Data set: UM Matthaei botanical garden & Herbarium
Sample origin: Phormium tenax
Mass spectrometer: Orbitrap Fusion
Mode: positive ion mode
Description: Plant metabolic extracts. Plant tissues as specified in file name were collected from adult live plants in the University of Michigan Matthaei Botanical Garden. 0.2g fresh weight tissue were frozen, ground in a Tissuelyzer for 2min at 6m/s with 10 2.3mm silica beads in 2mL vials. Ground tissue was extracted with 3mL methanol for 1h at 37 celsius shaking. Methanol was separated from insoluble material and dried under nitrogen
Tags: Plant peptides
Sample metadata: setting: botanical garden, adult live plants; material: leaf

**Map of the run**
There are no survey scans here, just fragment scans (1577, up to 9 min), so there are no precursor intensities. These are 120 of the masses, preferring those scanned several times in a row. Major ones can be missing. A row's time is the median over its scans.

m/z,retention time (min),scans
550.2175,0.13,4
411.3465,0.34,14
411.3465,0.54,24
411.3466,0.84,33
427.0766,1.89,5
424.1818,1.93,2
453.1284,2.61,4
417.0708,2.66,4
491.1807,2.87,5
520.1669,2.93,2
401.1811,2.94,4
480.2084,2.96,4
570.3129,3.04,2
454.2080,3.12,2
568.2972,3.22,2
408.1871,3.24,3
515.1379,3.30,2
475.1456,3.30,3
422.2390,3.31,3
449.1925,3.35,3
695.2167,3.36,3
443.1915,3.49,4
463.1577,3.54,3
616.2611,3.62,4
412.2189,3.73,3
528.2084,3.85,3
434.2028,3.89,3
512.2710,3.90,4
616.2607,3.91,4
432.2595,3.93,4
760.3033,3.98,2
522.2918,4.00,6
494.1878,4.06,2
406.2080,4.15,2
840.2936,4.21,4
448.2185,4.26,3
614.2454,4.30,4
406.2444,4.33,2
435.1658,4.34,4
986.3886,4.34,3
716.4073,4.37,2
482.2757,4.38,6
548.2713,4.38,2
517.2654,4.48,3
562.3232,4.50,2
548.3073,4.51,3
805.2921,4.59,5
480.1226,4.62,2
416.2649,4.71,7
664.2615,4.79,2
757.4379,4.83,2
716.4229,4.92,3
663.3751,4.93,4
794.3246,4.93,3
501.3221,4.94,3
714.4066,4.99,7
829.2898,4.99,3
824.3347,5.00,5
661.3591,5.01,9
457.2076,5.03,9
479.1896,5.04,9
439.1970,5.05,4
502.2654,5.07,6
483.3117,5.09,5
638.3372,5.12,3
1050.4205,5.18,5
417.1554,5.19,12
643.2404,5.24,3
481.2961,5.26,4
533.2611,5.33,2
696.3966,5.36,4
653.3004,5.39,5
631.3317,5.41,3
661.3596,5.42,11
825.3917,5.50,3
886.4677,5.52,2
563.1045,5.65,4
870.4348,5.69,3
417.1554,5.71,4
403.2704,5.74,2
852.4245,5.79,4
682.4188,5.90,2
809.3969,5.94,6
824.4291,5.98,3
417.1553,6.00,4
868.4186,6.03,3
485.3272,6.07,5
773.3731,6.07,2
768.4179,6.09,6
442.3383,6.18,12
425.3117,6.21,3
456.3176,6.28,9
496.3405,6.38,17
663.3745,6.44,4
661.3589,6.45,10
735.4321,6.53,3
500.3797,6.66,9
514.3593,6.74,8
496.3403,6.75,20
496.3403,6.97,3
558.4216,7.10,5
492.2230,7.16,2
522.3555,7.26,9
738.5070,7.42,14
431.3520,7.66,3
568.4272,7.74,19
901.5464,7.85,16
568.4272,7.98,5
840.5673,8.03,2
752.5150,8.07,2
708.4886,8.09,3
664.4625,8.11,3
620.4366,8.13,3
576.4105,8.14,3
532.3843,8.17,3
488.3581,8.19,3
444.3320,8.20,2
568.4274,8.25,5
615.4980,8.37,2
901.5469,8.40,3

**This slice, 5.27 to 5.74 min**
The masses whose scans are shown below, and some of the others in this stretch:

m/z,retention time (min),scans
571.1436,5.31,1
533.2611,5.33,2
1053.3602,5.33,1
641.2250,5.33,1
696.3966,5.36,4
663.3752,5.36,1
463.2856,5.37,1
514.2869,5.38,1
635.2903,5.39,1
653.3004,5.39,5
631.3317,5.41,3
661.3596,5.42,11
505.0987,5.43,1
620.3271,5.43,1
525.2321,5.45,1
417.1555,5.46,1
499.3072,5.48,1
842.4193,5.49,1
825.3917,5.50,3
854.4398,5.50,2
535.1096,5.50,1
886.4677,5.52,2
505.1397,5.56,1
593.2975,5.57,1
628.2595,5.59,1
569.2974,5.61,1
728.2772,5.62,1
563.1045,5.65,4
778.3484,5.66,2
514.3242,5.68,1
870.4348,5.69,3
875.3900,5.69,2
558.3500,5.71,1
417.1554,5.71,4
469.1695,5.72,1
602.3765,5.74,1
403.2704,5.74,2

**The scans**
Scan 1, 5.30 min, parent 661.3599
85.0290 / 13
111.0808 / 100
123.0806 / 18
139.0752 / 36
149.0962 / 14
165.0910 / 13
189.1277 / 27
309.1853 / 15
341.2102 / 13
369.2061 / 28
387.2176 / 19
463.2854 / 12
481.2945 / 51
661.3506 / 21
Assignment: The ion is C36H53O11+.
Assigned peaks:
481.2945: C30H41O5+
463.2854: C30H39O4+
387.2176: C23H31O5+
369.2061: C23H29O4+
341.2102: C22H29O3+
309.1853: C21H25O2+
189.1277: C13H17O+
165.0910: C10H13O2+
149.0962: C10H13O+
139.0752: C8H11O2+
123.0806: C8H11O+
111.0808: C7H11O+
85.0290: C4H5O2+

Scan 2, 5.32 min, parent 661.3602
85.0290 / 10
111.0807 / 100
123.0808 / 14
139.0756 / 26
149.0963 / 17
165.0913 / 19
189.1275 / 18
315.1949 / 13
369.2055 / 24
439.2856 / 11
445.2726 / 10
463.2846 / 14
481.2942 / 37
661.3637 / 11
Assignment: The ion is C36H53O11+.
Assigned peaks:
661.3637: C36H53O11+ precursor
481.2942: C30H41O5+
463.2846: C30H39O4+
439.2856: C28H39O4+
369.2055: C23H29O4+
315.1949: C20H27O3+
189.1275: C13H17O+
165.0913: C10H13O2+
149.0963: C10H13O+
139.0756: C8H11O2+
123.0808: C8H11O+
111.0807: C7H11O+
85.0290: C4H5O2+

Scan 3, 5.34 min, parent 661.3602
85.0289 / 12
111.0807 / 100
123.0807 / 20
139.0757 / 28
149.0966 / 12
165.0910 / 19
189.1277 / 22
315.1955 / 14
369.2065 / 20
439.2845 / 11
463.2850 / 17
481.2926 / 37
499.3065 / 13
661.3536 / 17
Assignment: The ion is C36H53O11+. Class: Steroids and steroid derivatives.
Assigned peaks:
661.3536: C36H53O11+ precursor
499.3065: C30H43O6+
463.2850: C30H39O4+
439.2845: C28H39O4+
369.2065: C23H29O4+
315.1955: C20H27O3+
189.1277: C13H17O+
165.0910: C10H13O2+
149.0966: C10H13O+
139.0757: C8H11O2+
123.0807: C8H11O+
111.0807: C7H11O+
85.0289: C4H5O2+

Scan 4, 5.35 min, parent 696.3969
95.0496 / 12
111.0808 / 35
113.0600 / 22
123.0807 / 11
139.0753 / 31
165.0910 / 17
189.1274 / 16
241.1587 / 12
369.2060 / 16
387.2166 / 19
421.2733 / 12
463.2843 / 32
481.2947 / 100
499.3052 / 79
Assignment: Level 3: C36H54O12 | [M+NH4]+ | arvenin III or isomer | CC(C)(O)C=CC(=O)C(C)(O)C1C(O)CC2(C)C3CC=C4C(CC(OC5OC(CO)C(O)C(O)C5O)C(=O)C4(C)C)C3(C)C(=O)CC12C.
Assigned peaks:
499.3052: C30H43O6+
387.2166: C23H31O5+
369.2060: C23H29O4+
241.1587: C17H21O+
165.0910: C10H13O2+
139.0753: C8H11O2+
113.0600: C6H9O2+
111.0808: C7H11O+

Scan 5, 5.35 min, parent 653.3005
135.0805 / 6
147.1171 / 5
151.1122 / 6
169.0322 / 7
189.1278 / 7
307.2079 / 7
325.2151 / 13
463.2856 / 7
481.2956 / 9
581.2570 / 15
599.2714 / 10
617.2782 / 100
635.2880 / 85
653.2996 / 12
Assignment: Formula only (level 4): C34H41FN4O8, [M+H]+.
Assigned peaks:
653.2996: C34H42FN4O8+ precursor
635.2880: C34H40FN4O7+
617.2782: C34H38FN4O6+
307.2079: C19H28FO2+
135.0805: C9H11O+

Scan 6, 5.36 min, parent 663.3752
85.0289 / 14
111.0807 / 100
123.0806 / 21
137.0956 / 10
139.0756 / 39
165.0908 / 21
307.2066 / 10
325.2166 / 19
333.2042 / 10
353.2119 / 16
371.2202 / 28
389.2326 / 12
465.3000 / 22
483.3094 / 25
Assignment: The ion is C36H55O11+.
Assigned peaks:
483.3094: C30H43O5+
465.3000: C30H41O4+
389.2326: C23H33O5+
353.2119: C23H29O3+
325.2166: C22H29O2+
307.2066: C22H27O+
165.0908: C10H13O2+
139.0756: C8H11O2+
137.0956: C9H13O+
123.0806: C8H11O+
111.0807: C7H11O+
85.0289: C4H5O2+

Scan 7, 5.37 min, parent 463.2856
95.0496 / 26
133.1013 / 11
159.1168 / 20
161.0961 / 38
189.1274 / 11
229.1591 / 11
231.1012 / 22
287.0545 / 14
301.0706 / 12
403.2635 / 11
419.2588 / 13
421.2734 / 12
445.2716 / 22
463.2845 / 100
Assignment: The ion is C30H39O4+.
Assigned peaks:
463.2845: C30H39O4+ precursor
421.2734: C28H37O3+
419.2588: C28H35O3+
403.2635: C28H35O2+
231.1012: C14H15O3+
229.1591: C16H21O+
189.1274: C13H17O+
161.0961: C11H13O+
159.1168: C12H15+
133.1013: C10H13+
95.0496: C6H7O+

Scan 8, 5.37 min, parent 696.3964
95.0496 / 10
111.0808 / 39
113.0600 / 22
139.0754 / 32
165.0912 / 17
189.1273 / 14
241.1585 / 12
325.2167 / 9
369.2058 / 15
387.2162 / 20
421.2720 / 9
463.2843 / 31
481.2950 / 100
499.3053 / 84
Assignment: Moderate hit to arvenin III, CC(C)(O)C=CC(=O)C(C)(O)C1C(O)CC2(C)C3CC=C4C(CC(OC5OC(CO)C(O)C(O)C5O)C(=O)C4(C)C)C3(C)C(=O)CC12C; C36H54O12 as [M+NH4]+. The formula is firmer than the structure.
Assigned peaks:
499.3053: C30H43O6+
387.2162: C23H31O5+
369.2058: C23H29O4+
325.2167: C22H29O2+
241.1585: C17H21O+
165.0912: C10H13O2+
139.0754: C8H11O2+
113.0600: C6H9O2+
111.0808: C7H11O+

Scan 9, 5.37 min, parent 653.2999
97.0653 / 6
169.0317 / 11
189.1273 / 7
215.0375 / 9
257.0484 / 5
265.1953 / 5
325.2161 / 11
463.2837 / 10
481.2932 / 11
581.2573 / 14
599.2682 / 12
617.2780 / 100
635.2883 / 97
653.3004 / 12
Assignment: Precursor loses H2O to 635.2883, 2 H2O to 617.2780, 3 H2O to 599.2682. By mass alone: 97.0653 C6H9O+. Formula candidates: C33H49O11S+ 0.11. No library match.

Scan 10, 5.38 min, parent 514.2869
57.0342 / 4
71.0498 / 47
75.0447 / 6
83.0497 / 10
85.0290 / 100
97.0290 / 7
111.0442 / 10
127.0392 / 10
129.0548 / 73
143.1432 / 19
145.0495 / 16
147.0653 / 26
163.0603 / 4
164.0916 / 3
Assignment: Ion C22H44NO12+, likely [M+NH4]+ of C22H40O12; structure open.
Assigned peaks:
163.0603: C6H11O5+
147.0653: C6H11O4+
145.0495: C6H9O4+
143.1432: C9H19O+
129.0548: C6H9O3+
127.0392: C6H7O3+
111.0442: C6H7O2+
97.0290: C5H5O2+
85.0290: C4H5O2+
83.0497: C5H7O+
75.0447: C3H7O2+
71.0498: C4H7O+
57.0342: C3H5O+

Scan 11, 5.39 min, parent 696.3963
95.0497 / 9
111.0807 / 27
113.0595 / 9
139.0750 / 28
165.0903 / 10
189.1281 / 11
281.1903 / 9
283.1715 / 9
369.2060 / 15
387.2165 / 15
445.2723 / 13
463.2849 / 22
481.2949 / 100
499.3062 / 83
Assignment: C36H54O12, [M+NH4]+: arvenin III or an isomer (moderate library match). CC(C)(O)C=CC(=O)C(C)(O)C1C(O)CC2(C)C3CC=C4C(CC(OC5OC(CO)C(O)C(O)C5O)C(=O)C4(C)C)C3(C)C(=O)CC12C.
Assigned peaks:
499.3062: C30H43O6+
387.2165: C23H31O5+
369.2060: C23H29O4+
165.0903: C10H13O2+
139.0750: C8H11O2+
113.0595: C6H9O2+
111.0807: C7H11O+

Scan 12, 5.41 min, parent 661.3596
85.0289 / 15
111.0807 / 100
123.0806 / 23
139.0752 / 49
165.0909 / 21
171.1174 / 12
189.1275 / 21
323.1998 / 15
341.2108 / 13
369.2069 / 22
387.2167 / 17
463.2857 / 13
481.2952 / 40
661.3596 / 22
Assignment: Comes out with scan 4, and the two masses fit one molecule, C36H54O12, as [M+NH4]+ there and [M+H-H2O]+ here. So this ion is probably C36H53O11+.
Assigned peaks:
661.3596: C36H53O11+ precursor
481.2952: C30H41O5+
463.2857: C30H39O4+
387.2167: C23H31O5+
369.2069: C23H29O4+
341.2108: C22H29O3+
323.1998: C22H27O2+
189.1275: C13H17O+
171.1174: C13H15+
165.0909: C10H13O2+
139.0752: C8H11O2+
123.0806: C8H11O+
111.0807: C7H11O+
85.0289: C4H5O2+

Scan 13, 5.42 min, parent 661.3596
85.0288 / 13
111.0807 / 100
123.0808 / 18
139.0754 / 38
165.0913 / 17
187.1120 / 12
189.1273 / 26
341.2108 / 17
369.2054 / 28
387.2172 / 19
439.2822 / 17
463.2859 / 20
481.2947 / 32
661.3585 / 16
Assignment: Appears at about the same time as scan 4, and together they fit one molecule, C36H54O12, as [M+NH4]+ there and [M+H-H2O]+ here. The ion is then C36H53O11+.
Assigned peaks:
661.3585: C36H53O11+ precursor
481.2947: C30H41O5+
463.2859: C30H39O4+
387.2172: C23H31O5+
369.2054: C23H29O4+
341.2108: C22H29O3+
189.1273: C13H17O+
187.1120: C13H15O+
165.0913: C10H13O2+
139.0754: C8H11O2+
123.0808: C8H11O+
111.0807: C7H11O+
85.0288: C4H5O2+

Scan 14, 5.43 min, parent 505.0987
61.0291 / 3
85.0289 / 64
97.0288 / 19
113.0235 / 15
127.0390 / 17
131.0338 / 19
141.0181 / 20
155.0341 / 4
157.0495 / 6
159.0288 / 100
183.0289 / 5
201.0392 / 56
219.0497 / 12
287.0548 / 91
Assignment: The ion is C23H21O13+.
Assigned peaks:
287.0548: C15H11O6+
219.0497: C8H11O7+
201.0392: C8H9O6+
183.0289: C8H7O5+
159.0288: C6H7O5+
157.0495: C7H9O4+
155.0341: C7H7O4+
141.0181: C6H5O4+
131.0338: C5H7O4+
127.0390: C6H7O3+
113.0235: C5H5O3+
97.0288: C5H5O2+
85.0289: C4H5O2+

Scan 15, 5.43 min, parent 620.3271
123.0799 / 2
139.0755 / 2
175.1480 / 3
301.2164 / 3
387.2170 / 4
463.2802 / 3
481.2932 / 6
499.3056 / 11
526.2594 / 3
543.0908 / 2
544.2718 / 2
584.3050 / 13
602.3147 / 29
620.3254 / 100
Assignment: Ion formula probably C29H50NO13+. Another ion of the same compound would help confirm this.

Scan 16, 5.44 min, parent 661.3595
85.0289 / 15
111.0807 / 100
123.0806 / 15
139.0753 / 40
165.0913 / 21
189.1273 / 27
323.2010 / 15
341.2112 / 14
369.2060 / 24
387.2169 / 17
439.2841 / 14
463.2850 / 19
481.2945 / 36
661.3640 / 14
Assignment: Appears at about the same time as scan 4, and the two masses fit one molecule, C36H54O12, as [M+NH4]+ there and [M+H-H2O]+ here. The ion is then C36H53O11+.
Assigned peaks:
661.3640: C36H53O11+ precursor
481.2945: C30H41O5+
463.2850: C30H39O4+
439.2841: C28H39O4+
387.2169: C23H31O5+
369.2060: C23H29O4+
341.2112: C22H29O3+
323.2010: C22H27O2+
189.1273: C13H17O+
165.0913: C10H13O2+
139.0753: C8H11O2+
123.0806: C8H11O+
111.0807: C7H11O+
85.0289: C4H5O2+

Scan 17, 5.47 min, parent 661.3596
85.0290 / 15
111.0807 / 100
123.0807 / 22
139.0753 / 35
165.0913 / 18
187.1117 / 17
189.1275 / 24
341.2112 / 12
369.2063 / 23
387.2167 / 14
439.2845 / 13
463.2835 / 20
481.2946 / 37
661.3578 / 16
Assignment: Elutes with scan 4, and together they fit one molecule, C36H54O12, as [M+NH4]+ there and [M+H-H2O]+ here. The ion is then C36H53O11+.
Assigned peaks:
661.3578: C36H53O11+ precursor
481.2946: C30H41O5+
463.2835: C30H39O4+
439.2845: C28H39O4+
387.2167: C23H31O5+
369.2063: C23H29O4+
341.2112: C22H29O3+
189.1275: C13H17O+
187.1117: C13H15O+
165.0913: C10H13O2+
139.0753: C8H11O2+
123.0807: C8H11O+
111.0807: C7H11O+
85.0290: C4H5O2+

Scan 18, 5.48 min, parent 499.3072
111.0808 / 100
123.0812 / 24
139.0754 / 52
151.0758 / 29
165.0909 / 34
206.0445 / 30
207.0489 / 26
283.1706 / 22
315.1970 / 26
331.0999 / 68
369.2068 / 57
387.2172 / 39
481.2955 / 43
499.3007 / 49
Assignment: The ion is C30H43O6+.
Assigned peaks:
499.3007: C30H43O6+ precursor
481.2955: C30H41O5+
387.2172: C23H31O5+
369.2068: C23H29O4+
165.0909: C10H13O2+
151.0758: C9H11O2+
139.0754: C8H11O2+
123.0812: C8H11O+
111.0808: C7H11O+
Structure candidates, most likely first:
Cucurbitacin D, CC(C)(O)C=CC(=O)C(C)(O)C1C(O)CC2(C)C3CC=C4C(CC(O)C(=O)C4(C)C)C3(C)C(=O)CC12C as [M+H-H2O]+ (15%)
C=C(C)C=CC(=O)C(C)(O)C1C(O)CC2(C)C3CC=C4C(CC(O)C(=O)C4(C)C)C3(C)C(=O)CC12C as [M+H]+ (12%)
not listed (73%)

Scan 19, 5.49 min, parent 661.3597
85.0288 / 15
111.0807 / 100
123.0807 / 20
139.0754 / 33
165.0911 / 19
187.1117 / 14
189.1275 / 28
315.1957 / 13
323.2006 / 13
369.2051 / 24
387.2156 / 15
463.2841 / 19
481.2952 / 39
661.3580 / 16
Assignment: Elutes with scan 4, and the two masses fit one molecule, C36H54O12, as [M+NH4]+ there and [M+H-H2O]+ here. That would make the ion C36H53O11+.
Assigned peaks:
661.3580: C36H53O11+ precursor
481.2952: C30H41O5+
463.2841: C30H39O4+
387.2156: C23H31O5+
369.2051: C23H29O4+
323.2006: C22H27O2+
315.1957: C20H27O3+
189.1275: C13H17O+
187.1117: C13H15O+
165.0911: C10H13O2+
139.0754: C8H11O2+
123.0807: C8H11O+
111.0807: C7H11O+
85.0288: C4H5O2+

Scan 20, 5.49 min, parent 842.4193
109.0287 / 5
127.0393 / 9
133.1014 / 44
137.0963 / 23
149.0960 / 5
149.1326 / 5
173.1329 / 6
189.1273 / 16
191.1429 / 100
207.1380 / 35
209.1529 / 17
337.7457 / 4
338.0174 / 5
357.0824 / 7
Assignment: Ion C41H64NO17+, likely [M+NH4]+ of C41H60O17; structure open. A better scan would help confirm this.
Assigned peaks:
357.0824: C15H17O10+
209.1529: C13H21O2+
207.1380: C13H19O2+
191.1429: C13H19O+
189.1273: C13H17O+
173.1329: C13H17+
149.1326: C11H17+
149.0960: C10H13O+
137.0963: C9H13O+
133.1014: C10H13+
127.0393: C6H7O3+
109.0287: C6H5O2+

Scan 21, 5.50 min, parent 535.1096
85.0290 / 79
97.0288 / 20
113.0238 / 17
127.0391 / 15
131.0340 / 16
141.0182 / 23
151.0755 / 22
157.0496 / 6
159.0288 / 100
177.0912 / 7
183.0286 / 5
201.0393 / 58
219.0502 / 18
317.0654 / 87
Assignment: Tentatively COc1cc(-c2oc3cc(O)cc(O)c3c(=O)c2OC2OC(C(=O)O)C(O)C(O)C2OC(C)=O)ccc1O or a related isomer (C24H22O14, [M+H]+).
Assigned peaks:
317.0654: C16H13O7+
219.0502: C8H11O7+
201.0393: C8H9O6+
183.0286: C8H7O5+
177.0912: C11H13O2+
159.0288: C6H7O5+
157.0496: C7H9O4+
151.0755: C9H11O2+
141.0182: C6H5O4+
131.0340: C5H7O4+
127.0391: C6H7O3+
113.0238: C5H5O3+
97.0288: C5H5O2+
85.0290: C4H5O2+
Structure candidates for C24H22O14 [M+H]+, most likely first:
COc1cc(-c2oc3cc(O)cc(O)c3c(=O)c2OC2OC(C(=O)O)C(O)C(O)C2OC(C)=O)ccc1O (37%)
not listed (63%)

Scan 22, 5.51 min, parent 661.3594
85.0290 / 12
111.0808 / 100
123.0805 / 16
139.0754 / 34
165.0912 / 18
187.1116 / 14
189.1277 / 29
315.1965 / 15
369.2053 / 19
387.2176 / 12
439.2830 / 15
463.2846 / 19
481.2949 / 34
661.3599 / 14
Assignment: Comes out with scan 4, and together they fit one molecule, C36H54O12, as [M+NH4]+ there and [M+H-H2O]+ here. The ion is then C36H53O11+.
Assigned peaks:
661.3599: C36H53O11+ precursor
481.2949: C30H41O5+
463.2846: C30H39O4+
439.2830: C28H39O4+
387.2176: C23H31O5+
369.2053: C23H29O4+
315.1965: C20H27O3+
189.1277: C13H17O+
187.1116: C13H15O+
165.0912: C10H13O2+
139.0754: C8H11O2+
123.0805: C8H11O+
111.0808: C7H11O+
85.0290: C4H5O2+

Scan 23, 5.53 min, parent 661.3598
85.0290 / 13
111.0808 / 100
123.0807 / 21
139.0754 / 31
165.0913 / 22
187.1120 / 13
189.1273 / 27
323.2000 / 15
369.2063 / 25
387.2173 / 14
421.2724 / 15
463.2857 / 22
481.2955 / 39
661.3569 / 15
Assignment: Comes out with scan 4, and together they fit one molecule, C36H54O12, as [M+NH4]+ there and [M+H-H2O]+ here. The ion is then C36H53O11+.
Assigned peaks:
661.3569: C36H53O11+ precursor
481.2955: C30H41O5+
463.2857: C30H39O4+
421.2724: C28H37O3+
387.2173: C23H31O5+
369.2063: C23H29O4+
323.2000: C22H27O2+
189.1273: C13H17O+
187.1120: C13H15O+
165.0913: C10H13O2+
139.0754: C8H11O2+
123.0807: C8H11O+
111.0808: C7H11O+
85.0290: C4H5O2+

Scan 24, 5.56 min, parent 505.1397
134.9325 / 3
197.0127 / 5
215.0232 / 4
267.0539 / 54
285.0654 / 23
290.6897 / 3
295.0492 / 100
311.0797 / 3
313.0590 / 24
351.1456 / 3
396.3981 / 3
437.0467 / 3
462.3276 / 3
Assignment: Formula candidates: C22H25N4O8S+ 0.18. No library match.

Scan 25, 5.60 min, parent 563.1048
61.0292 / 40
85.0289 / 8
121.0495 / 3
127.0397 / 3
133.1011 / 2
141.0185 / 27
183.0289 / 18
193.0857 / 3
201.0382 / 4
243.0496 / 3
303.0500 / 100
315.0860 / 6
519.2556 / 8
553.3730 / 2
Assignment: Ion C25H23O15+, likely [M+H]+ of C25H22O15; structure open.
Assigned peaks:
315.0860: C17H15O6+
303.0500: C15H11O7+
183.0289: C8H7O5+
141.0185: C6H5O4+
85.0289: C4H5O2+
61.0292: C2H5O2+
Structure candidates for C25H22O15 [M+H]+, most likely first:
CC(=O)OC1C(C(=O)O)OC(Oc2c(-c3ccc(O)c(O)c3)oc3cc(O)cc(O)c3c2=O)C(O)C1OC(C)=O (in silico) (11%)
not listed (89%)

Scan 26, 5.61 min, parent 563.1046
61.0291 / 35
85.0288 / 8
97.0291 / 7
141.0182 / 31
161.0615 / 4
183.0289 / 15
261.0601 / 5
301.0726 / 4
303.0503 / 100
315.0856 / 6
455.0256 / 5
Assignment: Ion C25H23O15+, likely [M+H]+ of C25H22O15; structure open. Class: Flavonoids.
Assigned peaks:
315.0856: C17H15O6+
303.0503: C15H11O7+
261.0601: C10H13O8+
183.0289: C8H7O5+
141.0182: C6H5O4+
97.0291: C5H5O2+
85.0288: C4H5O2+
61.0291: C2H5O2+
Structure candidates for C25H22O15 [M+H]+, most likely first:
CC(=O)OC1C(C(=O)O)OC(Oc2c(-c3ccc(O)c(O)c3)oc3cc(O)cc(O)c3c2=O)C(O)C1OC(C)=O (in silico) (11%)
not listed (89%)

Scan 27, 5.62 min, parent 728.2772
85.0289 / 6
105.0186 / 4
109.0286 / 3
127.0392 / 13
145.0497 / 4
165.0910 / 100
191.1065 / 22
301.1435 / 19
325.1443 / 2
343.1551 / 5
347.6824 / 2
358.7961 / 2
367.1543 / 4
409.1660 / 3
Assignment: Ion C33H46NO17+, likely [M+NH4]+ of C33H42O17; structure open. A better scan would help confirm this.
Assigned peaks:
343.1551: C20H23O5+
301.1435: C18H21O4+
191.1065: C12H15O2+
165.0910: C10H13O2+
145.0497: C6H9O4+
127.0392: C6H7O3+
85.0289: C4H5O2+

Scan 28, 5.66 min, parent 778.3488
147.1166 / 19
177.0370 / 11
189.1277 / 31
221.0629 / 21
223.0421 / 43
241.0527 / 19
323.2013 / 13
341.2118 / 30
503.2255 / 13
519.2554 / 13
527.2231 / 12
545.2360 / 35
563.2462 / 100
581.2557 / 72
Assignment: The ion is C35H56NO18+. A better scan would help confirm this.

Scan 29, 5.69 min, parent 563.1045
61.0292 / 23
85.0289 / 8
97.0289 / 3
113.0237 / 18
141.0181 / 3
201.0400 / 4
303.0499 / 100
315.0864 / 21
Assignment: The ion is C25H23O15+. Class: Flavonoids.
Assigned peaks:
315.0864: C17H15O6+
303.0499: C15H11O7+
201.0400: C8H9O6+
113.0237: C5H5O3+
85.0289: C4H5O2+
61.0292: C2H5O2+

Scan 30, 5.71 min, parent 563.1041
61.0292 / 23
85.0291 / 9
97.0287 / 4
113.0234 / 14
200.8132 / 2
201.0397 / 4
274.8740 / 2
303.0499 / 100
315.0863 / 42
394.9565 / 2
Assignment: The ion is C25H23O15+.
Assigned peaks:
315.0863: C17H15O6+
303.0499: C15H11O7+
201.0397: C8H9O6+
113.0234: C5H5O3+
85.0291: C4H5O2+
61.0292: C2H5O2+

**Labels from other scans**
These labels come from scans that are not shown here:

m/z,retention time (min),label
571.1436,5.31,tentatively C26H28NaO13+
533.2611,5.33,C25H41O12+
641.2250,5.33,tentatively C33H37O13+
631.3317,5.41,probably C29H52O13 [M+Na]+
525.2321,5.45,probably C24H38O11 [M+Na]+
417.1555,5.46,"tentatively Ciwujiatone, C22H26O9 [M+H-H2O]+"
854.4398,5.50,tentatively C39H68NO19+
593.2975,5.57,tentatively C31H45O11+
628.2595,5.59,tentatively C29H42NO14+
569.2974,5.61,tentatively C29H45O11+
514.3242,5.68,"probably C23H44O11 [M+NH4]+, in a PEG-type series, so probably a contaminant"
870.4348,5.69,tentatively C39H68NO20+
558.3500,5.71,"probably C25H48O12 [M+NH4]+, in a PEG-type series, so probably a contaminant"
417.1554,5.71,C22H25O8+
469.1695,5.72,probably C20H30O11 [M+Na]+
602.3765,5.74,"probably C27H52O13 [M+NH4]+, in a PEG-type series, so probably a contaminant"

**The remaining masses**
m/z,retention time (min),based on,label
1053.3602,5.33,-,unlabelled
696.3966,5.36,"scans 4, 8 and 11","tentatively arvenin III or an isomer, C36H54O12 [M+NH4]+"
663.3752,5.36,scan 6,C36H55O11+
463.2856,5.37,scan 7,C30H39O4+
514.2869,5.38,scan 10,probably C22H40O12 [M+NH4]+
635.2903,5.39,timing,probably [M+H-H2O]+ of the molecule that gives 653.3004 (C34H41FN4O8)
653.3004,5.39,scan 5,probably C34H41FN4O8 [M+H]+
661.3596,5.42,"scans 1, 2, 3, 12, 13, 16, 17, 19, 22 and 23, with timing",probably [M+H-H2O]+ of the molecule that gives 696.3966 (tentatively arvenin III or an isomer)
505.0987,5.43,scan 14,C23H21O13+
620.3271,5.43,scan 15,tentatively C29H50NO13+
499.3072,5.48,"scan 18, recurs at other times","C30H43O6+ (perhaps background, or a peak's tail)"
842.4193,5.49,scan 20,probably C41H60O17 [M+NH4]+
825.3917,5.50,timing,probably [M+H]+ of the molecule that gives 842.4193 (C41H60O17)
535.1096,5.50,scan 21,"tentatively COc1cc(-c2oc3cc(O)cc(O)c3c(=O)c2OC2OC(C(=O)O)C(O)C(O)C2OC(C)=O)ccc1O or an isomer, C24H22O14 [M+H]+"
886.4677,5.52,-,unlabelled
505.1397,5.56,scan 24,unlabelled
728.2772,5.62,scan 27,probably C33H42O17 [M+NH4]+
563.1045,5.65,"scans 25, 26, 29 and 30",probably C25H22O15 [M+H]+
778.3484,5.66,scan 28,probably C35H56NO18+
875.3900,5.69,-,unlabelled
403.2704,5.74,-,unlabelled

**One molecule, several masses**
- At 5.36 min, 2 masses probably come from one molecule, tentatively arvenin III or an isomer (C36H54O12): 696.3966 [M+NH4]+ and 661.3596 [M+H-H2O]+.
- At 5.39 min, 2 masses probably come from one molecule, C34H41FN4O8: 653.3004 [M+H]+ and 635.2903 [M+H-H2O]+.
- At 5.49 min, 2 masses probably come from one molecule, C41H60O17: 842.4193 [M+NH4]+ and 825.3917 [M+H]+.